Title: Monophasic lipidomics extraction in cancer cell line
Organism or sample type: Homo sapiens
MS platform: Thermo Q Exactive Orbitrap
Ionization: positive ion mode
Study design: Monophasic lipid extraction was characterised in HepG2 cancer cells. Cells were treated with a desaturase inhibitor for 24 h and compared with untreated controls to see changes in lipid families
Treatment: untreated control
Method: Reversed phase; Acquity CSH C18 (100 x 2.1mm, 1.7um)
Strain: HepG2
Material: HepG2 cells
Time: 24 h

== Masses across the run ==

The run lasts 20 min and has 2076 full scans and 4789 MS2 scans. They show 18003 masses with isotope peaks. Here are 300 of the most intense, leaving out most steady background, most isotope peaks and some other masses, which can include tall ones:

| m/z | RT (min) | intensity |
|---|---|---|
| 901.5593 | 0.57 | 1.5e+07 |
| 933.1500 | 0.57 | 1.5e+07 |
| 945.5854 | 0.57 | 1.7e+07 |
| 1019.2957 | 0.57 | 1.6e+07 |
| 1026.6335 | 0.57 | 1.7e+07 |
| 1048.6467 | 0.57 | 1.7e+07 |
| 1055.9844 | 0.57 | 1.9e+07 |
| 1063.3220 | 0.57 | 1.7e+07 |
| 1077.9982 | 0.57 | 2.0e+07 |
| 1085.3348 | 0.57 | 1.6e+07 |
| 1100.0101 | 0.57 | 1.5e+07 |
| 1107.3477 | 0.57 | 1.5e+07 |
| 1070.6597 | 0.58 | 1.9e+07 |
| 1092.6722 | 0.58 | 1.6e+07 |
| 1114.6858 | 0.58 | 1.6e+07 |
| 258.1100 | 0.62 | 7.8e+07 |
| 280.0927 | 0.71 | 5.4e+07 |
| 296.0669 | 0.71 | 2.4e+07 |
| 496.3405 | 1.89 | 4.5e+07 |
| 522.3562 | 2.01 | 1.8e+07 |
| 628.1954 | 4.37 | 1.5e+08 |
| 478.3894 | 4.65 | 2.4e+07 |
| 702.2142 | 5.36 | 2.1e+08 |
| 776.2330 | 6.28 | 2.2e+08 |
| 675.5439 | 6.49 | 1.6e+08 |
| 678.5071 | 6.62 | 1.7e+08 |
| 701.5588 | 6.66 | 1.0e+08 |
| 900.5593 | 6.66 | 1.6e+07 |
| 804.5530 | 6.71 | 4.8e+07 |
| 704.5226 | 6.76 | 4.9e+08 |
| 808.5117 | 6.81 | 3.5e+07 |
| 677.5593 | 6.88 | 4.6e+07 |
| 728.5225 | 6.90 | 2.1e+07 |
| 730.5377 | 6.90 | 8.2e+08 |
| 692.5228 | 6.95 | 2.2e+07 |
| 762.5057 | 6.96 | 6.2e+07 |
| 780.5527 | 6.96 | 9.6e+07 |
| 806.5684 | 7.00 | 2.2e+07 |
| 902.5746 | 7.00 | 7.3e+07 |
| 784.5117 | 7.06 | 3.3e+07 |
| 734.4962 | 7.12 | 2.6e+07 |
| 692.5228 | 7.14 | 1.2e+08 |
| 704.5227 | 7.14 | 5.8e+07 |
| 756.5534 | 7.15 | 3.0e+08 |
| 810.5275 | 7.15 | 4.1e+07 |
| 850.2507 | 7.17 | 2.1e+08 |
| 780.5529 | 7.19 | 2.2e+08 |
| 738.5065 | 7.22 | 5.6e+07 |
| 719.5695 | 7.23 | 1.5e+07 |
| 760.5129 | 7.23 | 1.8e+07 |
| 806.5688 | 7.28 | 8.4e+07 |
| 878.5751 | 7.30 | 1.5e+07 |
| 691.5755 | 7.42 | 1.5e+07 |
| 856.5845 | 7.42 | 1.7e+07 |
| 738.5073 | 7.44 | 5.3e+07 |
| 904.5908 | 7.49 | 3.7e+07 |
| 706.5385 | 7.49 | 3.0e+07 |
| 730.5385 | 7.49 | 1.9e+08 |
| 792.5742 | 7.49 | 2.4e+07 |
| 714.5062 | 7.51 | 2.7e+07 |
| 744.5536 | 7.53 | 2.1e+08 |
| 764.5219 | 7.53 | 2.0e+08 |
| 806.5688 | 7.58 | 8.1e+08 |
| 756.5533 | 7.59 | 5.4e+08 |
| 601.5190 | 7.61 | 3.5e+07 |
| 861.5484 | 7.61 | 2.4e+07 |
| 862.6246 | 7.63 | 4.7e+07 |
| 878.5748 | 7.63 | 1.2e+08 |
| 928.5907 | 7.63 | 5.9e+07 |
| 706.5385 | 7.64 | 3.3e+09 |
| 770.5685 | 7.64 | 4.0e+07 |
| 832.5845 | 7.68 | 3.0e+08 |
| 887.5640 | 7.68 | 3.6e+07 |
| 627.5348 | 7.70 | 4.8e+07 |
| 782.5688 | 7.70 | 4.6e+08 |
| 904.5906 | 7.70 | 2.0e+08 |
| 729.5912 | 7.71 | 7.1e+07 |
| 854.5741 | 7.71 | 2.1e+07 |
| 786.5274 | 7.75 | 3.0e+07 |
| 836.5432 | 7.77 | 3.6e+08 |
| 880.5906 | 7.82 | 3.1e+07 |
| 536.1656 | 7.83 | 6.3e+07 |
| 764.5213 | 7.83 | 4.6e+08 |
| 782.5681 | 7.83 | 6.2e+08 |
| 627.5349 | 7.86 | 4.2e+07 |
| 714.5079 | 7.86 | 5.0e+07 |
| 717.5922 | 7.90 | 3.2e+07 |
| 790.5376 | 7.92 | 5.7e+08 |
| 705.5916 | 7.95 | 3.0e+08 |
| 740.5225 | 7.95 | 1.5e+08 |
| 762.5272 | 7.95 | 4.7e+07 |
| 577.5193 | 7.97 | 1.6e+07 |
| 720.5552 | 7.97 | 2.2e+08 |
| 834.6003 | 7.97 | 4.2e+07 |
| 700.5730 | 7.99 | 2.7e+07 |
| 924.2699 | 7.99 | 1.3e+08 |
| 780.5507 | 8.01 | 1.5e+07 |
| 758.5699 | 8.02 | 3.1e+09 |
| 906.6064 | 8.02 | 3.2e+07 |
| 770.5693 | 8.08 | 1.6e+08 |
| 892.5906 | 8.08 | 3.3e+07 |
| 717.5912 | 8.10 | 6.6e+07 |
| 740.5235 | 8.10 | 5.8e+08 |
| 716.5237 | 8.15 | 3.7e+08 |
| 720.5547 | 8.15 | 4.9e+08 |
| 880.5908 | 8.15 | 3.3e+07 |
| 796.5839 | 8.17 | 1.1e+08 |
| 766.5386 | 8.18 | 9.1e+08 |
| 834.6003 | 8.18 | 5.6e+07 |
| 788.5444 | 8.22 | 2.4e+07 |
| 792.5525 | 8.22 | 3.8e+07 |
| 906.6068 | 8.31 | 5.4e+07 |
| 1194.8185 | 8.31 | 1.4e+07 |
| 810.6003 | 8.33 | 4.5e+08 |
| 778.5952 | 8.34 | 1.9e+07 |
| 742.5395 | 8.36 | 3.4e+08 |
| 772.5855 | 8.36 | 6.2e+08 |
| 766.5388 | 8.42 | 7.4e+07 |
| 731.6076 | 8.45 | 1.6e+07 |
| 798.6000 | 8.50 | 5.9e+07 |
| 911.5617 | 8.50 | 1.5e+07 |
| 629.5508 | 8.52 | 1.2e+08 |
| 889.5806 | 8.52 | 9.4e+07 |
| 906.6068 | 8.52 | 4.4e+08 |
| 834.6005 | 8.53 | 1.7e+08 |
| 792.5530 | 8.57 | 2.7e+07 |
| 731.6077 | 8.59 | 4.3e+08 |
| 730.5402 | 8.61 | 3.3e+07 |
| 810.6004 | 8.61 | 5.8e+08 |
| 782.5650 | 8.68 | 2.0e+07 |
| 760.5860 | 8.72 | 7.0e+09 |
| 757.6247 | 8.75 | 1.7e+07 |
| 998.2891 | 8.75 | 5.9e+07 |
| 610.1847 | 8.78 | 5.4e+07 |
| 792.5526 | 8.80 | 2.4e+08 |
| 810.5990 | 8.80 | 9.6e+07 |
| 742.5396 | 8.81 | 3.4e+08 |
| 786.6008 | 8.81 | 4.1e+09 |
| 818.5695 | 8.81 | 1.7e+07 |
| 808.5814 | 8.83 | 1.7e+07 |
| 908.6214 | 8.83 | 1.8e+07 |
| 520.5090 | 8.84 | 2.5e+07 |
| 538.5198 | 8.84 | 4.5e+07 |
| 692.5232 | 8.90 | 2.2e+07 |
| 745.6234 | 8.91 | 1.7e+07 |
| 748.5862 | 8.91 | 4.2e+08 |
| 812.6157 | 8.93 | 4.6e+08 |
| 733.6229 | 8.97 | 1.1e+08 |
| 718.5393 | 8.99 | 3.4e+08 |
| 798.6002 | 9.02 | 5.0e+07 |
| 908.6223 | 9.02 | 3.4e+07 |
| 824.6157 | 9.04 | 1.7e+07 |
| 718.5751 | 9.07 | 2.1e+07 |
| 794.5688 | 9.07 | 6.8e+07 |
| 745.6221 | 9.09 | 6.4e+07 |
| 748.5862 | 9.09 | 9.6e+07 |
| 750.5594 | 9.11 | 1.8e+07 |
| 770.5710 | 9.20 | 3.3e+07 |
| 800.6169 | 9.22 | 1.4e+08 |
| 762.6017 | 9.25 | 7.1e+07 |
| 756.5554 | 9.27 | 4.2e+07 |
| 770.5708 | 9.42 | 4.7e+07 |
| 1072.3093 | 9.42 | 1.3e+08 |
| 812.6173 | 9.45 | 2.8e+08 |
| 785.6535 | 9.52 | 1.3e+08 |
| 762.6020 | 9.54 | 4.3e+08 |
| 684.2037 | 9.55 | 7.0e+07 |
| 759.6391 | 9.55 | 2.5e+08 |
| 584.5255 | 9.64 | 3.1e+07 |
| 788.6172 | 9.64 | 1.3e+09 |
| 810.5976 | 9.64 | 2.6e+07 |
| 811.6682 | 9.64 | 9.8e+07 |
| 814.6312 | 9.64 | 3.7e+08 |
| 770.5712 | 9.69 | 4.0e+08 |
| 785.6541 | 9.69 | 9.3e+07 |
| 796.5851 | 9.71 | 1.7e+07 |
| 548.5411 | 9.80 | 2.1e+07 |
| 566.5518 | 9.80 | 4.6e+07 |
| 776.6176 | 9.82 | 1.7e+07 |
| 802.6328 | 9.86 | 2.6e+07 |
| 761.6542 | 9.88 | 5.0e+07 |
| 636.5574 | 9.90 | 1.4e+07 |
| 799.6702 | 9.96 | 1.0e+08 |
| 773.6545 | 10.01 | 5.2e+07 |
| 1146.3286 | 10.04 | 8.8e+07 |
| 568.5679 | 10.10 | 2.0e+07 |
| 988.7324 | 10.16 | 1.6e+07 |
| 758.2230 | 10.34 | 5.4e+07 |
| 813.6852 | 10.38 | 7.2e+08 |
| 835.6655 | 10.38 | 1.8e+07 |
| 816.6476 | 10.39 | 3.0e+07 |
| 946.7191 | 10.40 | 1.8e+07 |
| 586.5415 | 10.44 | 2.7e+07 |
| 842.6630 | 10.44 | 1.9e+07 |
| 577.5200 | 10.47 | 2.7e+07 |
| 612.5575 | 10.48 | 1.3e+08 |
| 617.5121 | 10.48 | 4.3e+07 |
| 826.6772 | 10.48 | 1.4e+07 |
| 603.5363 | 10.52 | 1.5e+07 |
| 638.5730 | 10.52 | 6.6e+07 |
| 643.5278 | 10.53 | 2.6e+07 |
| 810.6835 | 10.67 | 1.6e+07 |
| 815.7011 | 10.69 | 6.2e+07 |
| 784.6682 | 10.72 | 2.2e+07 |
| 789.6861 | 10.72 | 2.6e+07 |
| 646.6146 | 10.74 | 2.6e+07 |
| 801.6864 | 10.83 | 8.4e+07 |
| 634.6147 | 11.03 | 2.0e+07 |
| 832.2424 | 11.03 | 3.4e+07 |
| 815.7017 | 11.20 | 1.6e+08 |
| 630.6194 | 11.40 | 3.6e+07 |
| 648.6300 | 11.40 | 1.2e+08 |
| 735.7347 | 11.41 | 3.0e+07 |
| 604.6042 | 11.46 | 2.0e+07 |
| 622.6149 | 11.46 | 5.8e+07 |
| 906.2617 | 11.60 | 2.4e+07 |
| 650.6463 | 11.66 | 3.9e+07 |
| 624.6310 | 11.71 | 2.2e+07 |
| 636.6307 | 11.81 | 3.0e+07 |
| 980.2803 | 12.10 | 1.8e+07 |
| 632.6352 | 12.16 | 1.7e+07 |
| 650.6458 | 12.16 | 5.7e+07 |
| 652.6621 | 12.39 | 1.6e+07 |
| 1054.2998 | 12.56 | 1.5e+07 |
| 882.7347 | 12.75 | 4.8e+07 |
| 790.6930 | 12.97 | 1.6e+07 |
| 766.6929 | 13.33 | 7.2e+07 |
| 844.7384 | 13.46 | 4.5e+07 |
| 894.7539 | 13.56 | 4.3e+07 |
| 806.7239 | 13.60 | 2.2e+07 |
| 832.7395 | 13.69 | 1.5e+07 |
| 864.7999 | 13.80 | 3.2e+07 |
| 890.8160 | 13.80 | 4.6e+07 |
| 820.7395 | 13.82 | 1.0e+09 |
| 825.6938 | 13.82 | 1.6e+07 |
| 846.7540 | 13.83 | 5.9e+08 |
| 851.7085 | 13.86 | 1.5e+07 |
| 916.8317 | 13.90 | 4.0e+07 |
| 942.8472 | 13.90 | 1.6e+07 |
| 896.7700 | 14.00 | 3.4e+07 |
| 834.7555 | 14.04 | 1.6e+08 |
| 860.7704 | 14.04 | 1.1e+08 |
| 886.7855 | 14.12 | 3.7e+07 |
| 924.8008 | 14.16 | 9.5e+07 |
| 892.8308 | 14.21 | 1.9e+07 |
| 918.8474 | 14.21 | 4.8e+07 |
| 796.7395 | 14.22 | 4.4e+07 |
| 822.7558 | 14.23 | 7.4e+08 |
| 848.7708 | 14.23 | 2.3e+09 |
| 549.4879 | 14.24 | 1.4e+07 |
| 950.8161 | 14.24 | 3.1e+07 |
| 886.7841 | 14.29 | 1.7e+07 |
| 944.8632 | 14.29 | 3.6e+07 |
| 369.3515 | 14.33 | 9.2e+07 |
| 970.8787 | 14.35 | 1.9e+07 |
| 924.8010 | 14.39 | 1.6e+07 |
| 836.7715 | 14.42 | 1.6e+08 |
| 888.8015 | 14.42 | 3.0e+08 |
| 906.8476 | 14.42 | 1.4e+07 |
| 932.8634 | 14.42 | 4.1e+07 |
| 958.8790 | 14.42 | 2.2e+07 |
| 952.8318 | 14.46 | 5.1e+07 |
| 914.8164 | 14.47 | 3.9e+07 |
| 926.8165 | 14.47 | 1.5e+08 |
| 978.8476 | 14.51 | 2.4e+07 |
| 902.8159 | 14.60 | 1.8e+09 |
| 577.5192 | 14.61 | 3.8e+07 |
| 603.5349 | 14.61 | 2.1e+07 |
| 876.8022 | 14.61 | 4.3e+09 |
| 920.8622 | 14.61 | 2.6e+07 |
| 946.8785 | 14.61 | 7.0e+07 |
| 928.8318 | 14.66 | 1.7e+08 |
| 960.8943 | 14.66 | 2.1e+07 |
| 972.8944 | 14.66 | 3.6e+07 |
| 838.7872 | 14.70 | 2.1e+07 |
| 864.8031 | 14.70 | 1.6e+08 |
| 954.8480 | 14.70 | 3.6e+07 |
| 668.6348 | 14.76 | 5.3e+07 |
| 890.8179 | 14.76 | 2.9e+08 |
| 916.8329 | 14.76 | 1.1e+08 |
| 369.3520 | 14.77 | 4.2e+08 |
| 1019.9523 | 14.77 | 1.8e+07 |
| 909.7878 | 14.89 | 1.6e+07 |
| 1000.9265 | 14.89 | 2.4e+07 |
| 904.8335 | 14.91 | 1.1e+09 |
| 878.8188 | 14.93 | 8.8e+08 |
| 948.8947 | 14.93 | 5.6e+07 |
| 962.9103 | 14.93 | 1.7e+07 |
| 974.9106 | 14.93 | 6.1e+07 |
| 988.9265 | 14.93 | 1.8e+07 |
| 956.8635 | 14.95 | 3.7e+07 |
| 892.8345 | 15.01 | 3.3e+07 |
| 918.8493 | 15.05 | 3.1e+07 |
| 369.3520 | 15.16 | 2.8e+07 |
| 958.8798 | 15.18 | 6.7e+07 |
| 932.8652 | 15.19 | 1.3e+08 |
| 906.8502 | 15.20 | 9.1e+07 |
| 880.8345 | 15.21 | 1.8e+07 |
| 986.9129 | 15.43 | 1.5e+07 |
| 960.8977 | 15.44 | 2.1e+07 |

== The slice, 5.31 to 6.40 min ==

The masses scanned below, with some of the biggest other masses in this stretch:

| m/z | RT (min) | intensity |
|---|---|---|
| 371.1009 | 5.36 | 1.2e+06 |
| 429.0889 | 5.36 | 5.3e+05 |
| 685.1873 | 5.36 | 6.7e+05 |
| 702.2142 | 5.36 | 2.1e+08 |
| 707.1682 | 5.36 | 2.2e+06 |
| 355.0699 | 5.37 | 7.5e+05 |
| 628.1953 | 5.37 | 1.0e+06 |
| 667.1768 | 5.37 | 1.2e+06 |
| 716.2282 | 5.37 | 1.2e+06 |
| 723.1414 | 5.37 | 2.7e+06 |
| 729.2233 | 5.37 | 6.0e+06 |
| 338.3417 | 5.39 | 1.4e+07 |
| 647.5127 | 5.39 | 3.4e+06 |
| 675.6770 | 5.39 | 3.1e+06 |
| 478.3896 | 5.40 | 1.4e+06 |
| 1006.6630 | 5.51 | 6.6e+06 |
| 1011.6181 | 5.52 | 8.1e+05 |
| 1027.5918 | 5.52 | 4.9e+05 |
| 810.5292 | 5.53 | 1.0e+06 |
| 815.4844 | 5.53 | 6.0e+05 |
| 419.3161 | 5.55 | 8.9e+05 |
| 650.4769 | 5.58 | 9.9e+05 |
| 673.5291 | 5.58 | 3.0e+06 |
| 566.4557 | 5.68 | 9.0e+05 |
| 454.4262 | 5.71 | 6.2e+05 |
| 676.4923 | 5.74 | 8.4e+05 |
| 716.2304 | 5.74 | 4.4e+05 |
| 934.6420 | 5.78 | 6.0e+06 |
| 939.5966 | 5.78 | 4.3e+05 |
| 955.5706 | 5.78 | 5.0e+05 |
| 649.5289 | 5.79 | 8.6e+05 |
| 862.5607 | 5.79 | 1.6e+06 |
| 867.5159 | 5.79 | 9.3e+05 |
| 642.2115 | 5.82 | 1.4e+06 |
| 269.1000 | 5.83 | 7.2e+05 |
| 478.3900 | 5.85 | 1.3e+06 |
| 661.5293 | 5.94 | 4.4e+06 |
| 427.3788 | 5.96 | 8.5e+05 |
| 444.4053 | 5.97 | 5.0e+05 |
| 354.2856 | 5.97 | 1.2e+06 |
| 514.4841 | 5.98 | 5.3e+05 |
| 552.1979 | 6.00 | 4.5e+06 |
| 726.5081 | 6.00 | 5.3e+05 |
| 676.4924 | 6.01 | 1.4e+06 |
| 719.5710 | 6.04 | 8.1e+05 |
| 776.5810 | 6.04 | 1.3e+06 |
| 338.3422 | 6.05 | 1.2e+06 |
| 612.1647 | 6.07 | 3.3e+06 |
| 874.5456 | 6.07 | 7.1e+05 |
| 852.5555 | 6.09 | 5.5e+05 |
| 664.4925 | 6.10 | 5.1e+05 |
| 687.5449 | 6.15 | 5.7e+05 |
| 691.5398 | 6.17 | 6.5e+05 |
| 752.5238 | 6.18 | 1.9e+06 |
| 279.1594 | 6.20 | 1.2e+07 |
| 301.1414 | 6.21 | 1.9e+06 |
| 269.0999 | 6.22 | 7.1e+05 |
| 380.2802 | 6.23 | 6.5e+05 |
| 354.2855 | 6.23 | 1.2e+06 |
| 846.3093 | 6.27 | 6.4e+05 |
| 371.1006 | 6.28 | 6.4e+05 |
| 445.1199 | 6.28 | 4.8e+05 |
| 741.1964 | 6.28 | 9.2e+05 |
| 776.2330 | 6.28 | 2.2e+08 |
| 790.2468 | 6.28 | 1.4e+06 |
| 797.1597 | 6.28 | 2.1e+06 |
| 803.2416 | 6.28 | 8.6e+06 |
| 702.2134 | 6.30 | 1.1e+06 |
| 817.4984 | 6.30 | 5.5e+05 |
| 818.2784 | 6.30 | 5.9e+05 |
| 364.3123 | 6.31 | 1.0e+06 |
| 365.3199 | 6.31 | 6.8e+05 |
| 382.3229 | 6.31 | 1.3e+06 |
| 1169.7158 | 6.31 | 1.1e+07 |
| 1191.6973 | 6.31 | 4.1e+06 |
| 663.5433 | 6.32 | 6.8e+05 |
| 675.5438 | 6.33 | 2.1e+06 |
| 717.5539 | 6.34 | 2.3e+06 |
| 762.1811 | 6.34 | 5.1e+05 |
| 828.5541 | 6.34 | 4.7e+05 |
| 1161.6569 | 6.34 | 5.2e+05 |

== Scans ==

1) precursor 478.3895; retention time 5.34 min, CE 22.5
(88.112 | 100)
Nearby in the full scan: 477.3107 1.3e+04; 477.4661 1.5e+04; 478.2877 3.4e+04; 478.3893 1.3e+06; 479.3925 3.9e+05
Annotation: Ion formula C29H52NO4+; adduct and structure open. (p = 0.97).
Fragment ions: 88.112 C5H14N+

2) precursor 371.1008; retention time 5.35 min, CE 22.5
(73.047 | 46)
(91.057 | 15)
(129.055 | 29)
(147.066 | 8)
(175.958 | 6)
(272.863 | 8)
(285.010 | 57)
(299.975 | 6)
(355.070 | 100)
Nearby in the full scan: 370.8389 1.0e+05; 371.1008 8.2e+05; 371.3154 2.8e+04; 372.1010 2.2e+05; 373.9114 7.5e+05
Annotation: Reads as siloxane background ion. (p = 0.95)

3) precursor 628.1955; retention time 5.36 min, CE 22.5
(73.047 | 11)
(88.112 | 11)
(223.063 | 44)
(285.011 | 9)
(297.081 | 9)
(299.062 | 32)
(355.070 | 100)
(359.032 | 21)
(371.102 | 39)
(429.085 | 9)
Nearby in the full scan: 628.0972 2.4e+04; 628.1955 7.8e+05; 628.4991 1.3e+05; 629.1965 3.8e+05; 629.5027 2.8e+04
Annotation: Reads as siloxane background ion. (p = 0.95)

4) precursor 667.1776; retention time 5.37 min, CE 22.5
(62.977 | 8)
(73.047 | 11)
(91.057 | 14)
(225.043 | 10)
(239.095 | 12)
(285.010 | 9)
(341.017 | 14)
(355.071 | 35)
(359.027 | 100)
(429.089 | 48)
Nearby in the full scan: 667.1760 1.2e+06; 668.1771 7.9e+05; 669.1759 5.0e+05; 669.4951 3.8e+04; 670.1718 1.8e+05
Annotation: Reads as siloxane background ion. (p = 0.95)

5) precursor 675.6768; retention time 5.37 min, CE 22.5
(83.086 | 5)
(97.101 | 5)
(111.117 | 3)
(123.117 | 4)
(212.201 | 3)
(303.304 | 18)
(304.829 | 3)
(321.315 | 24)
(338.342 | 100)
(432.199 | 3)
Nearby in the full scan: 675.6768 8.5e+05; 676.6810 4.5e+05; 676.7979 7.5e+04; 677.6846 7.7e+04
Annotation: Ion formula C44H87N2O2+; adduct and structure open. (p = 0.98).
Fragment ions: 338.342 C22H44NO+; 321.315 C22H41O+; 303.304 C22H39+; 97.101 C7H13+; 83.086 C6H11+

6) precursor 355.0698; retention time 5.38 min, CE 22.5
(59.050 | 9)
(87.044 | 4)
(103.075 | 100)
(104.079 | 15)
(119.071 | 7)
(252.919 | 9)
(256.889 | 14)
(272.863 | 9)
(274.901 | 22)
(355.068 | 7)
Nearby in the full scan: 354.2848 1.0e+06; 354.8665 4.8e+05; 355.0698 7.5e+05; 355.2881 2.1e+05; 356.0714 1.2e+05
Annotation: Fragments with one fitting formula: 119.071 C5H11O3+, 59.050 C3H7O+. Formula: undetermined. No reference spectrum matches. The spectrum may be mixed.

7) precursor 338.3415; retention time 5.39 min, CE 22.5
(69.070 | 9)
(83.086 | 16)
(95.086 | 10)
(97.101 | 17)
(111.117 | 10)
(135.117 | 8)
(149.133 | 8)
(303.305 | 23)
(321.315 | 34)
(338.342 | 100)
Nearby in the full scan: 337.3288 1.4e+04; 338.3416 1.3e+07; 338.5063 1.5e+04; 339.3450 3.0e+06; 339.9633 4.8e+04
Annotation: C22H43NO, seen as [M+H]+: FA 22:1 amide. Double-bond position and branching are not determined. Belongs to fatty acid amide.
Fragment ions: 338.342 C22H44NO+ precursor; 321.315 C22H41O+ loss of NH3; 303.305 C22H39+ loss of H2O + NH3; 149.133 C11H17+; 135.117 C10H15+; 111.117 C8H15+; 97.101 C7H13+; 95.086 C7H11+; 83.086 C6H11+; 69.070 C5H9+

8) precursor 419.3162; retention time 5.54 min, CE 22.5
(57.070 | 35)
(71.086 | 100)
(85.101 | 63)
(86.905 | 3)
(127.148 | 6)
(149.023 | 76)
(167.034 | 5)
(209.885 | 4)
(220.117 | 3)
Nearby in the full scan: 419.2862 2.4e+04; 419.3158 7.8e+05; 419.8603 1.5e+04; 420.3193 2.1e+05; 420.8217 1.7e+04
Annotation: Candidate ion formulas, none certain: C26H43O4+, score 0.88. Top candidate: [M+H]+ of C26H42O4. Under C26H43O4+: assigned product ions: 167.034 C8H7O4+, 149.023 C8H5O3+, 127.148 C9H19+, 85.101 C6H13+, 71.086 C5H11+, 57.070 C4H9+. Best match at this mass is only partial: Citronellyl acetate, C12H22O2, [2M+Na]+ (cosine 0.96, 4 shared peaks). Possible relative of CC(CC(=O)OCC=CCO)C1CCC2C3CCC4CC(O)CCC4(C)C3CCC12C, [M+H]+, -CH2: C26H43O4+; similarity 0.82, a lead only.

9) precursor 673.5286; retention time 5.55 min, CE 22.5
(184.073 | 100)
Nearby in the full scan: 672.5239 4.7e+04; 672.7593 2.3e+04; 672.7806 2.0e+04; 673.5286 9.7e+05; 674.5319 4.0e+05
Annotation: Level 3: SM 32:2;O2 | C37H73N2O6P | [M+H]+.
Fragment ions: 184.073 C5H15NO4P+

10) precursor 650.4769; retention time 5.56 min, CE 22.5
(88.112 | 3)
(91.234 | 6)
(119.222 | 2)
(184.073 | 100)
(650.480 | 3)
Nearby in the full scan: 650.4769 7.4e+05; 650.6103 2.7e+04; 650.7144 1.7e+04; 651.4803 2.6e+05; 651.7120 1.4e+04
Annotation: Probably PC 26:0, C34H68NO8P, as [M+H]+. (p = 0.73).
Fragment ions: 650.480 C34H69NO8P+ precursor; 184.073 C5H15NO4P+

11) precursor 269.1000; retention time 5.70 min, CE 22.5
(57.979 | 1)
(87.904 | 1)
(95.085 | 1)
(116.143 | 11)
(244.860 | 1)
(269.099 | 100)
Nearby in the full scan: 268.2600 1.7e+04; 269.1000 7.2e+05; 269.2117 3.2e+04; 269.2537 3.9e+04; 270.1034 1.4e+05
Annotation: Fragments with one fitting formula: 95.085 C7H11+. Formula: undetermined. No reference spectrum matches.

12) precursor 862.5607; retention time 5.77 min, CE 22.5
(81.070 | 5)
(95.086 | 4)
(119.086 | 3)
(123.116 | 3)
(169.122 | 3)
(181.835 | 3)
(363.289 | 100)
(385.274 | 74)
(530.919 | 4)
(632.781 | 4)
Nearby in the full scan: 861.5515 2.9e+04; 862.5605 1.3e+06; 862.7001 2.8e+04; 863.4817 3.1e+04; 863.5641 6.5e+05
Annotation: Ion formula C48H81NO10P+; adduct and structure open. (p = 0.98). Class: Glycerophospholipids.
Fragment ions: 363.289 C23H39O3+; 81.070 C6H9+

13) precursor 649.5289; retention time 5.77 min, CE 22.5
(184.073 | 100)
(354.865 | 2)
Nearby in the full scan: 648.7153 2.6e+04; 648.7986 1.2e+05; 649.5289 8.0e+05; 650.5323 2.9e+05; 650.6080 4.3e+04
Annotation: [M+H]+ of SM 30:0;O2, C35H73N2O6P (rule-based lipid annotation). Sum composition; the individual chains are not resolved.
Fragment ions: 184.073 C5H15NO4P+

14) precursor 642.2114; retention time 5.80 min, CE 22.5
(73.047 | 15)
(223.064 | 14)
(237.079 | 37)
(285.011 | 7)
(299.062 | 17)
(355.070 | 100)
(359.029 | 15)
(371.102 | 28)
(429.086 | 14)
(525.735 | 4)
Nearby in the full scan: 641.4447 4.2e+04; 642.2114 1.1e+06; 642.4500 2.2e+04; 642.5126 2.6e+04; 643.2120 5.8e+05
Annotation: Reads as siloxane background ion. (p = 0.95)

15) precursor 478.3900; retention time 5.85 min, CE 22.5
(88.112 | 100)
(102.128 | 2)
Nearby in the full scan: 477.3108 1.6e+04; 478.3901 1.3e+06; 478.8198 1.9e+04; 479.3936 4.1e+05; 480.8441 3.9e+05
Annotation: Ion formula C29H52NO4+; adduct and structure open. (p = 0.97).
Fragment ions: 88.112 C5H14N+

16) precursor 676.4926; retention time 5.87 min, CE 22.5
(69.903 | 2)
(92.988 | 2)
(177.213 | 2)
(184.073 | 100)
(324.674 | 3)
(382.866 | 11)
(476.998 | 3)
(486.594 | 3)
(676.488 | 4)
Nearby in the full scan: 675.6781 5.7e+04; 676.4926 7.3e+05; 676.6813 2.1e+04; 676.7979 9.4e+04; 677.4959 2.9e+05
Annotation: Lipid: PC 28:1 (C36H70NO8P, [M+H]+). Sum composition; the individual chains are not resolved.
Fragment ions: 676.488 C36H71NO8P+ precursor; 184.073 C5H15NO4P+

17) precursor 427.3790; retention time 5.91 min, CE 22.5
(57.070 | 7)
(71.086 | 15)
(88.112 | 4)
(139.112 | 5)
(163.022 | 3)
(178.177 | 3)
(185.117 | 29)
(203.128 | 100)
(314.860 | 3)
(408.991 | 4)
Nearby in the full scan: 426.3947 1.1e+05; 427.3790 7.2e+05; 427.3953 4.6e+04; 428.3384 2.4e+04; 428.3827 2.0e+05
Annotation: Likely formula C26H50O4 ([M+H]+, ion C26H51O4+). (p = 0.96). Class: Fatty Acyls.
Fragment ions: 203.128 C10H19O4+; 185.117 C10H17O3+; 139.112 C9H15O+; 71.086 C5H11+; 57.070 C4H9+

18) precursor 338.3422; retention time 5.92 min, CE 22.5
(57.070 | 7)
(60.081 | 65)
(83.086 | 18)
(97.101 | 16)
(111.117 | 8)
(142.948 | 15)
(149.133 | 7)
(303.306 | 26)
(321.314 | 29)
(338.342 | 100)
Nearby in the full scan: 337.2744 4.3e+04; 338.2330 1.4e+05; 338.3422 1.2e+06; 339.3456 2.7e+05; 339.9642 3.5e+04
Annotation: Likely formula C22H43NO ([M+H]+, ion C22H44NO+). (p = 0.71).
Fragment ions: 338.342 C22H44NO+ precursor; 321.314 C22H41O+ loss of NH3; 303.306 C22H39+ loss of H2O + NH3; 149.133 C11H17+; 111.117 C8H15+; 97.101 C7H13+; 83.086 C6H11+; 60.081 C3H10N+; 57.070 C4H9+

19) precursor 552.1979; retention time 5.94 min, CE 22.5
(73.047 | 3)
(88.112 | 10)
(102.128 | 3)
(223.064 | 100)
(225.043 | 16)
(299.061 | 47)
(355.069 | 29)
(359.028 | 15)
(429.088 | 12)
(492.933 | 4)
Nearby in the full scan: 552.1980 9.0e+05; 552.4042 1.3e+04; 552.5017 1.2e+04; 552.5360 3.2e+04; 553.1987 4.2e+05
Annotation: Reads as siloxane background ion. (p = 0.95)

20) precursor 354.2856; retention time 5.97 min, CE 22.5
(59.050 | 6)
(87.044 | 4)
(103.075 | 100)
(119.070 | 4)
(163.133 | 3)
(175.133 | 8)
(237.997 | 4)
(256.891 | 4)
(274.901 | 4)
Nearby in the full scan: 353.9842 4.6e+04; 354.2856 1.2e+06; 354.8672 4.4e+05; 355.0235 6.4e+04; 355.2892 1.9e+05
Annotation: Likely formula C17H36O6 ([M+NH4]+, ion C17H40NO6+). (p = 0.92). Class: Organooxygen compounds.
Candidates for C17H36O6 [M+NH4]+, with the chance of each: CCCCOCCOCCOCOCCOCCOCCCC 28%; none of these 72%
Fragment ions: 175.133 C9H19O3+; 119.070 C5H11O3+; 103.075 C5H11O2+; 59.050 C3H7O+

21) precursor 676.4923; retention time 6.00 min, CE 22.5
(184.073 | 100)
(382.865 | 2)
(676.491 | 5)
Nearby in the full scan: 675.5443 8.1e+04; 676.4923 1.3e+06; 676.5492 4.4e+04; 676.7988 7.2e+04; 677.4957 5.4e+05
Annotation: Fragments are those of a phosphatidylcholine. Mass fits PC 28:1, C36H70NO8P, as [M+H]+. Sum composition; the individual chains are not resolved.
Fragment ions: 676.491 C36H71NO8P+ precursor; 184.073 C5H15NO4P+

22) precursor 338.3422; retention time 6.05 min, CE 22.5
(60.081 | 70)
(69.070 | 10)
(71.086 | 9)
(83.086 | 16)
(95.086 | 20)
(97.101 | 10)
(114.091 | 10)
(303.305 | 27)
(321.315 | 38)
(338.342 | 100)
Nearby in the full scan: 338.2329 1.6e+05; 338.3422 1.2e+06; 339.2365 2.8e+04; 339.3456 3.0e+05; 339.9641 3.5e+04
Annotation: Likely formula C22H43NO ([M+H]+, ion C22H44NO+). (p = 0.70).
Fragment ions: 338.342 C22H44NO+ precursor; 321.315 C22H41O+ loss of NH3; 303.305 C22H39+ loss of H2O + NH3; 114.091 C6H12NO+; 97.101 C7H13+; 95.086 C7H11+; 83.086 C6H11+; 71.086 C5H11+; 69.070 C5H9+; 60.081 C3H10N+

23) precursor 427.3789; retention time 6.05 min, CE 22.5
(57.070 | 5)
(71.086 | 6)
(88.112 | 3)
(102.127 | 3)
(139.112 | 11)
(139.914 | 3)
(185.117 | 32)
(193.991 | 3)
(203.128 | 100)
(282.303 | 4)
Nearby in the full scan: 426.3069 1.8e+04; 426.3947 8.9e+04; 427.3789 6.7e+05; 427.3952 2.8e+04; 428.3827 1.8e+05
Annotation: Likely formula C26H50O4 ([M+H]+, ion C26H51O4+). (p = 0.96). Class: Fatty Acyls.
Fragment ions: 203.128 C10H19O4+; 185.117 C10H17O3+; 139.112 C9H15O+; 71.086 C5H11+; 57.070 C4H9+

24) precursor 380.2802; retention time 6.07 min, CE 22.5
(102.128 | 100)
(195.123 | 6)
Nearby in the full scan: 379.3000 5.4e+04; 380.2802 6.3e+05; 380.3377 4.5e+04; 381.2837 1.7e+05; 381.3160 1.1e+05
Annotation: Ion formula probably C22H38NO4+. (p = 0.53).
Fragment ions: 102.128 C6H16N+

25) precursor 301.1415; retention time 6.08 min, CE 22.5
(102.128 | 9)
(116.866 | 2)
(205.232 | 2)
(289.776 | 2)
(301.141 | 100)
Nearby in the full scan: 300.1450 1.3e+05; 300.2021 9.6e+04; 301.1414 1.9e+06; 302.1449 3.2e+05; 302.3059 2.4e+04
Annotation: Ion formula C16H22NaO4+; adduct and structure open. This ion alone may not settle the call.

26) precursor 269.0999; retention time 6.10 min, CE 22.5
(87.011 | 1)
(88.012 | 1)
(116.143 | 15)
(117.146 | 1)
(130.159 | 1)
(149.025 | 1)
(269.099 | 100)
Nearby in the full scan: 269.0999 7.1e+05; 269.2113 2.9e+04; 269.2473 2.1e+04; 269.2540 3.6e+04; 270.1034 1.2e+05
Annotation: Formula: undetermined. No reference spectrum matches.

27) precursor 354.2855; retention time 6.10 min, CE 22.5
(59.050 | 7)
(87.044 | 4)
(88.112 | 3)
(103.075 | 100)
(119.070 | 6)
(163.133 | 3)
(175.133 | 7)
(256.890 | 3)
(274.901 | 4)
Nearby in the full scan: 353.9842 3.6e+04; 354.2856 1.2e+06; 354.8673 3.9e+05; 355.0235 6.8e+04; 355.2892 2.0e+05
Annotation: Likely formula C17H36O6 ([M+NH4]+, ion C17H40NO6+). (p = 0.93). Class: Organooxygen compounds.
Candidates for C17H36O6 [M+NH4]+, with the chance of each: CCCCOCCOCCOCOCCOCCOCCCC 28%; none of these 72%
Fragment ions: 175.133 C9H19O3+; 119.070 C5H11O3+; 103.075 C5H11O2+; 59.050 C3H7O+

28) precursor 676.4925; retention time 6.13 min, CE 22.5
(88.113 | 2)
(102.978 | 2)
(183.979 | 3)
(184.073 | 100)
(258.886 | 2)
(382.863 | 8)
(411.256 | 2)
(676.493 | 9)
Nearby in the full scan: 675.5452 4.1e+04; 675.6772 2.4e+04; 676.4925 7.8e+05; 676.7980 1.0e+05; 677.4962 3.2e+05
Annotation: Fragments are those of a phosphatidylcholine. Mass fits PC 28:1, C36H70NO8P, as [M+H]+. Sum composition; the individual chains are not resolved.
Fragment ions: 676.493 C36H71NO8P+ precursor; 184.073 C5H15NO4P+

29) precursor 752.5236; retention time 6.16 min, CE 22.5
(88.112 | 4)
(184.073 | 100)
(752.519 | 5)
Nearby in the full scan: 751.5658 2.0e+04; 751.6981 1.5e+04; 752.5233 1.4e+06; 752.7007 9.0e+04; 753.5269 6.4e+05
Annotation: Lipid: PC 34:5 (C42H74NO8P, [M+H]+). Only the total of carbons and double bonds is known.
Fragment ions: 752.519 C42H75NO8P+ precursor; 184.073 C5H15NO4P+

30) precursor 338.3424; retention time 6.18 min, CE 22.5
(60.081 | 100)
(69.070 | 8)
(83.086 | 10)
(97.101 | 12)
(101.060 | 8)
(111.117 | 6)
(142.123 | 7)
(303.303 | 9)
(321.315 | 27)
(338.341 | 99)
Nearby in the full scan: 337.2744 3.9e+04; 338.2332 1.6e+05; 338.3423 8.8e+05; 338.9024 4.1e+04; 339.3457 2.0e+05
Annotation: Likely formula C22H43NO ([M+H]+, ion C22H44NO+). (p = 0.70).
Fragment ions: 338.341 C22H44NO+ precursor; 321.315 C22H41O+ loss of NH3; 303.303 C22H39+ loss of H2O + NH3; 142.123 C8H16NO+; 111.117 C8H15+; 97.101 C7H13+; 83.086 C6H11+; 69.070 C5H9+; 60.081 C3H10N+

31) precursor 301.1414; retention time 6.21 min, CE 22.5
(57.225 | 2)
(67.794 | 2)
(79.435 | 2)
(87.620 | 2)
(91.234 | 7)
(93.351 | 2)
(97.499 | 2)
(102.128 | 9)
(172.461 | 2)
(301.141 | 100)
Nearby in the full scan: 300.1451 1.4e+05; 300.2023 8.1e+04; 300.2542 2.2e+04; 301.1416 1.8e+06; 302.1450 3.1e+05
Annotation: Ion formula C16H22NaO4+; adduct and structure open. This ion alone may not settle the call.

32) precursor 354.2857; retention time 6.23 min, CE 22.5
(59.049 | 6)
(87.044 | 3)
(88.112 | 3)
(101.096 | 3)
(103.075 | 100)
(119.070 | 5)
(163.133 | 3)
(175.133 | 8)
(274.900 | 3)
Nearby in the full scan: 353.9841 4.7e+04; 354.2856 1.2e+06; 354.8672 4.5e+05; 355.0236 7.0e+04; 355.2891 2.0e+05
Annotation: Likely formula C17H36O6 ([M+NH4]+, ion C17H40NO6+). (p = 0.93). Class: Organooxygen compounds.
Candidates for C17H36O6 [M+NH4]+, with the chance of each: CCCCOCCOCCOCOCCOCCOCCCC 28%; none of these 72%
Fragment ions: 175.133 C9H19O3+; 119.070 C5H11O3+; 103.075 C5H11O2+; 59.049 C3H7O+

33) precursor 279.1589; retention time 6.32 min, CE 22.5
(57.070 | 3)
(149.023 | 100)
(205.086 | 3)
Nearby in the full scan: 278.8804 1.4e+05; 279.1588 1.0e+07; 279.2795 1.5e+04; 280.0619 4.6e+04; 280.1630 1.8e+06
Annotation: Likely formula C16H22O4 ([M+H]+, ion C16H23O4+). (p = 0.72). Class: Benzene and substituted derivatives.
Candidates for C16H22O4 [M+H]+, with the chance of each: Dibutyl phthalate, CCCCOC(=O)c1ccccc1C(=O)OCCCC 44%; Diisobutyl phthalate, CC(C)COC(=O)c1ccccc1C(=O)OCC(C)C 7%; Butyl isobutyl phthalate, CCCCOC(=O)c1ccccc1C(=O)OCC(C)C 5%; Octyl hydrogen phthalate, CCCCCCCCOC(=O)c1ccccc1C(=O)O 4%; none of these 40%
Fragment ions: 149.023 C8H5O3+

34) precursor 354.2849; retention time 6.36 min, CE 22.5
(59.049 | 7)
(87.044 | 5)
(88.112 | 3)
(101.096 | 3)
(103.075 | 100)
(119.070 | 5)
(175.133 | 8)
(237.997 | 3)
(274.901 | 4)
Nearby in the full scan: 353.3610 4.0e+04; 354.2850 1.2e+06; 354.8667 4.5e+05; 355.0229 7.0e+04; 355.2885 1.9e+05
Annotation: Likely formula C17H36O6 ([M+NH4]+, ion C17H40NO6+). (p = 0.93). Class: Organooxygen compounds.
Candidates for C17H36O6 [M+NH4]+, with the chance of each: CCCCOCCOCCOCOCCOCCOCCCC 28%; none of these 72%
Fragment ions: 175.133 C9H19O3+; 119.070 C5H11O3+; 103.075 C5H11O2+; 87.044 C4H7O2+; 59.049 C3H7O+

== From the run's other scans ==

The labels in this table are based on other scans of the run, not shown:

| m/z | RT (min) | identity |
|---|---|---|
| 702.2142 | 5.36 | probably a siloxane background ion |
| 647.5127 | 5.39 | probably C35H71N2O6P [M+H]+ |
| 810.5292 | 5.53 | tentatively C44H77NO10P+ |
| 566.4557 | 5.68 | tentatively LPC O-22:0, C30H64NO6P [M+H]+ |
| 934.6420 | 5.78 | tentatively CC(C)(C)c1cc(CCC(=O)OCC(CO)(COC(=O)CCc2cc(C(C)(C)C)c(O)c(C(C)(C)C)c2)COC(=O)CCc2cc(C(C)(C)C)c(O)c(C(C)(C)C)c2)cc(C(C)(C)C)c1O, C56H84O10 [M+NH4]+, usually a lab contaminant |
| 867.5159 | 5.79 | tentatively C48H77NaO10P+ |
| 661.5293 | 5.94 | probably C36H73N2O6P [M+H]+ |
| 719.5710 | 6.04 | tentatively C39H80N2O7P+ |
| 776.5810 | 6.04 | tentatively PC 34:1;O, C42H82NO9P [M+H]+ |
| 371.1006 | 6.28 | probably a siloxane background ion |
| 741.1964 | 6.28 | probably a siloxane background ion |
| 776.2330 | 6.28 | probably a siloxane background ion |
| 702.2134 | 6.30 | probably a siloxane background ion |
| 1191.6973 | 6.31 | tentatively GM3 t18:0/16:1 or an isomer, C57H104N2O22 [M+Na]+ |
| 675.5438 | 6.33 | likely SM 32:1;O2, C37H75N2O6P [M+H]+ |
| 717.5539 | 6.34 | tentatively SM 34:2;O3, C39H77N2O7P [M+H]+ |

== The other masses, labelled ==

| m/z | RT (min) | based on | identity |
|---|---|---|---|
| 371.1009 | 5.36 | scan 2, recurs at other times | probably a siloxane background ion (perhaps background, or a peak's tail) |
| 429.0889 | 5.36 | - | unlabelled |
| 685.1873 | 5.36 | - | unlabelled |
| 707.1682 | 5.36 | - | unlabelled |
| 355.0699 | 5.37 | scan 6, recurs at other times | unlabelled (perhaps background, or a peak's tail) |
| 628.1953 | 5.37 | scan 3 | probably a siloxane background ion |
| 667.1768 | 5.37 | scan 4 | probably a siloxane background ion |
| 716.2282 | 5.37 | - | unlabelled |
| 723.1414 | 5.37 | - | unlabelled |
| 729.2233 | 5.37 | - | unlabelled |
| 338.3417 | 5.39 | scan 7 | putatively FA 22:1 amide, C22H43NO [M+H]+, usually a lab contaminant |
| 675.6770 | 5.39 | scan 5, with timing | probably [2M+H]+ of the molecule that gives 338.3417 (putatively FA 22:1 amide), usually a lab contaminant |
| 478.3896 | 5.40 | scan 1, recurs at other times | C29H52NO4+ (perhaps background, or a peak's tail) |
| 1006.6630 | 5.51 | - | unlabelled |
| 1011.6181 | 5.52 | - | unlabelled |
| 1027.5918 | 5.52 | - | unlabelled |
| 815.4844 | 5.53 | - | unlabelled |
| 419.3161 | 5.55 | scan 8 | unlabelled |
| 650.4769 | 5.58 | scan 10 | likely PC 26:0, C34H68NO8P [M+H]+ |
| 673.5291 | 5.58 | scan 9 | SM 32:2;O2, C37H73N2O6P [M+H]+ |
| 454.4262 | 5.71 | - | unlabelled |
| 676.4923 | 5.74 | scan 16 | PC 28:1, C36H70NO8P [M+H]+ |
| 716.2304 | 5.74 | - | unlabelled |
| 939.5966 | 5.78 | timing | probably [M+Na]+ of the molecule that gives 934.6420 (C56H84O10), usually a lab contaminant |
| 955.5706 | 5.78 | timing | probably [M+K]+ of the molecule that gives 934.6420 (C56H84O10), usually a lab contaminant |
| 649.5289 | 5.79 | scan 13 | SM 30:0;O2, C35H73N2O6P [M+H]+ |
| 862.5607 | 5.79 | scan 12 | C48H81NO10P+ |
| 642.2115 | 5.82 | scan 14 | probably a siloxane background ion |
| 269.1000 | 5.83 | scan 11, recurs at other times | unlabelled (perhaps background, or a peak's tail) |
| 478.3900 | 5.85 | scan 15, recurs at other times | C29H52NO4+ (perhaps background, or a peak's tail) |
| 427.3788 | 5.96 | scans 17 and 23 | probably C26H50O4 [M+H]+ |
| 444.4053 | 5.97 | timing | probably [M+NH4]+ of the molecule that gives 427.3788 (C26H50O4) |
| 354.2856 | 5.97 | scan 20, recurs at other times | probably C17H36O6 [M+NH4]+ (perhaps background, or a peak's tail) |
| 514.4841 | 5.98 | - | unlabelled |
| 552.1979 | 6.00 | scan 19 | probably a siloxane background ion |
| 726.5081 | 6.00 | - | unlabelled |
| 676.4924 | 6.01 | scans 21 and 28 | PC 28:1, C36H70NO8P [M+H]+ |
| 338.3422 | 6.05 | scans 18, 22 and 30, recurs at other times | probably C22H43NO [M+H]+ (perhaps background, or a peak's tail) |
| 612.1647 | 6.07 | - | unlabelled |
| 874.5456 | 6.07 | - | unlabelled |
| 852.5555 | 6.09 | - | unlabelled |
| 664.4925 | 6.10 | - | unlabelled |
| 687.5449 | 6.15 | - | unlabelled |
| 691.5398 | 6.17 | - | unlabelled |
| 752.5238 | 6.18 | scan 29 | PC 34:5, C42H74NO8P [M+H]+ |
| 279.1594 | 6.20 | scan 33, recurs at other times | probably C16H22O4 [M+H]+ (perhaps background, or a peak's tail) |
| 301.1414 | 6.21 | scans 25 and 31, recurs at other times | probably C16H22NaO4+ (perhaps background, or a peak's tail) |
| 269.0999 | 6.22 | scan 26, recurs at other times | unlabelled (perhaps background, or a peak's tail) |
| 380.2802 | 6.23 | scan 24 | tentatively C22H38NO4+ |
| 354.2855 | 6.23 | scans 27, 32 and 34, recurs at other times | probably C17H36O6 [M+NH4]+ (perhaps background, or a peak's tail) |
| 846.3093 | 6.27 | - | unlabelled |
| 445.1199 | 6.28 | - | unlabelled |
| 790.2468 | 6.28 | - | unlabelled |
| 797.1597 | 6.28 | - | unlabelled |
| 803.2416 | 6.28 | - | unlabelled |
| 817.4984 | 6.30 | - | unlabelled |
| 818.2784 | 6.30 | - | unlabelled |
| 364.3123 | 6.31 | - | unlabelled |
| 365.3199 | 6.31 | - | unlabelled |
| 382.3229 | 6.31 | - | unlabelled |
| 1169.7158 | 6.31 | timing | probably [M+H]+ of the molecule that gives 1191.6973 (tentatively GM3 t18:0/16:1 or an isomer) |
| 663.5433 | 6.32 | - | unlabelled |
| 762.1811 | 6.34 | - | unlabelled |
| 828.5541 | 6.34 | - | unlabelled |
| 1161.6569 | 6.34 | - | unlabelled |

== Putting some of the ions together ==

- At 5.39 min, 2 masses probably come from one molecule, putatively FA 22:1 amide (C22H43NO), usually a lab contaminant: 338.3417 [M+H]+ and 675.6770 [2M+H]+.
- At 5.78 min, 3 masses probably come from one molecule, tentatively CC(C)(C)c1cc(CCC(=O)OCC(CO)(COC(=O)CCc2cc(C(C)(C)C)c(O)c(C(C)(C)C)c2)COC(=O)CCc2cc(C(C)(C)C)c(O)c(C(C)(C)C)c2)cc(C(C)(C)C)c1O (C56H84O10), usually a lab contaminant: 934.6420 [M+NH4]+, 939.5966 [M+Na]+ and 955.5706 [M+K]+.
- At 5.96 min, 2 masses probably come from one molecule, C26H50O4: 427.3788 [M+H]+ and 444.4053 [M+NH4]+.
- At 6.31 min, 2 masses probably come from one molecule, tentatively GM3 t18:0/16:1 or an isomer (C57H104N2O22): 1191.6973 [M+Na]+ and 1169.7158 [M+H]+.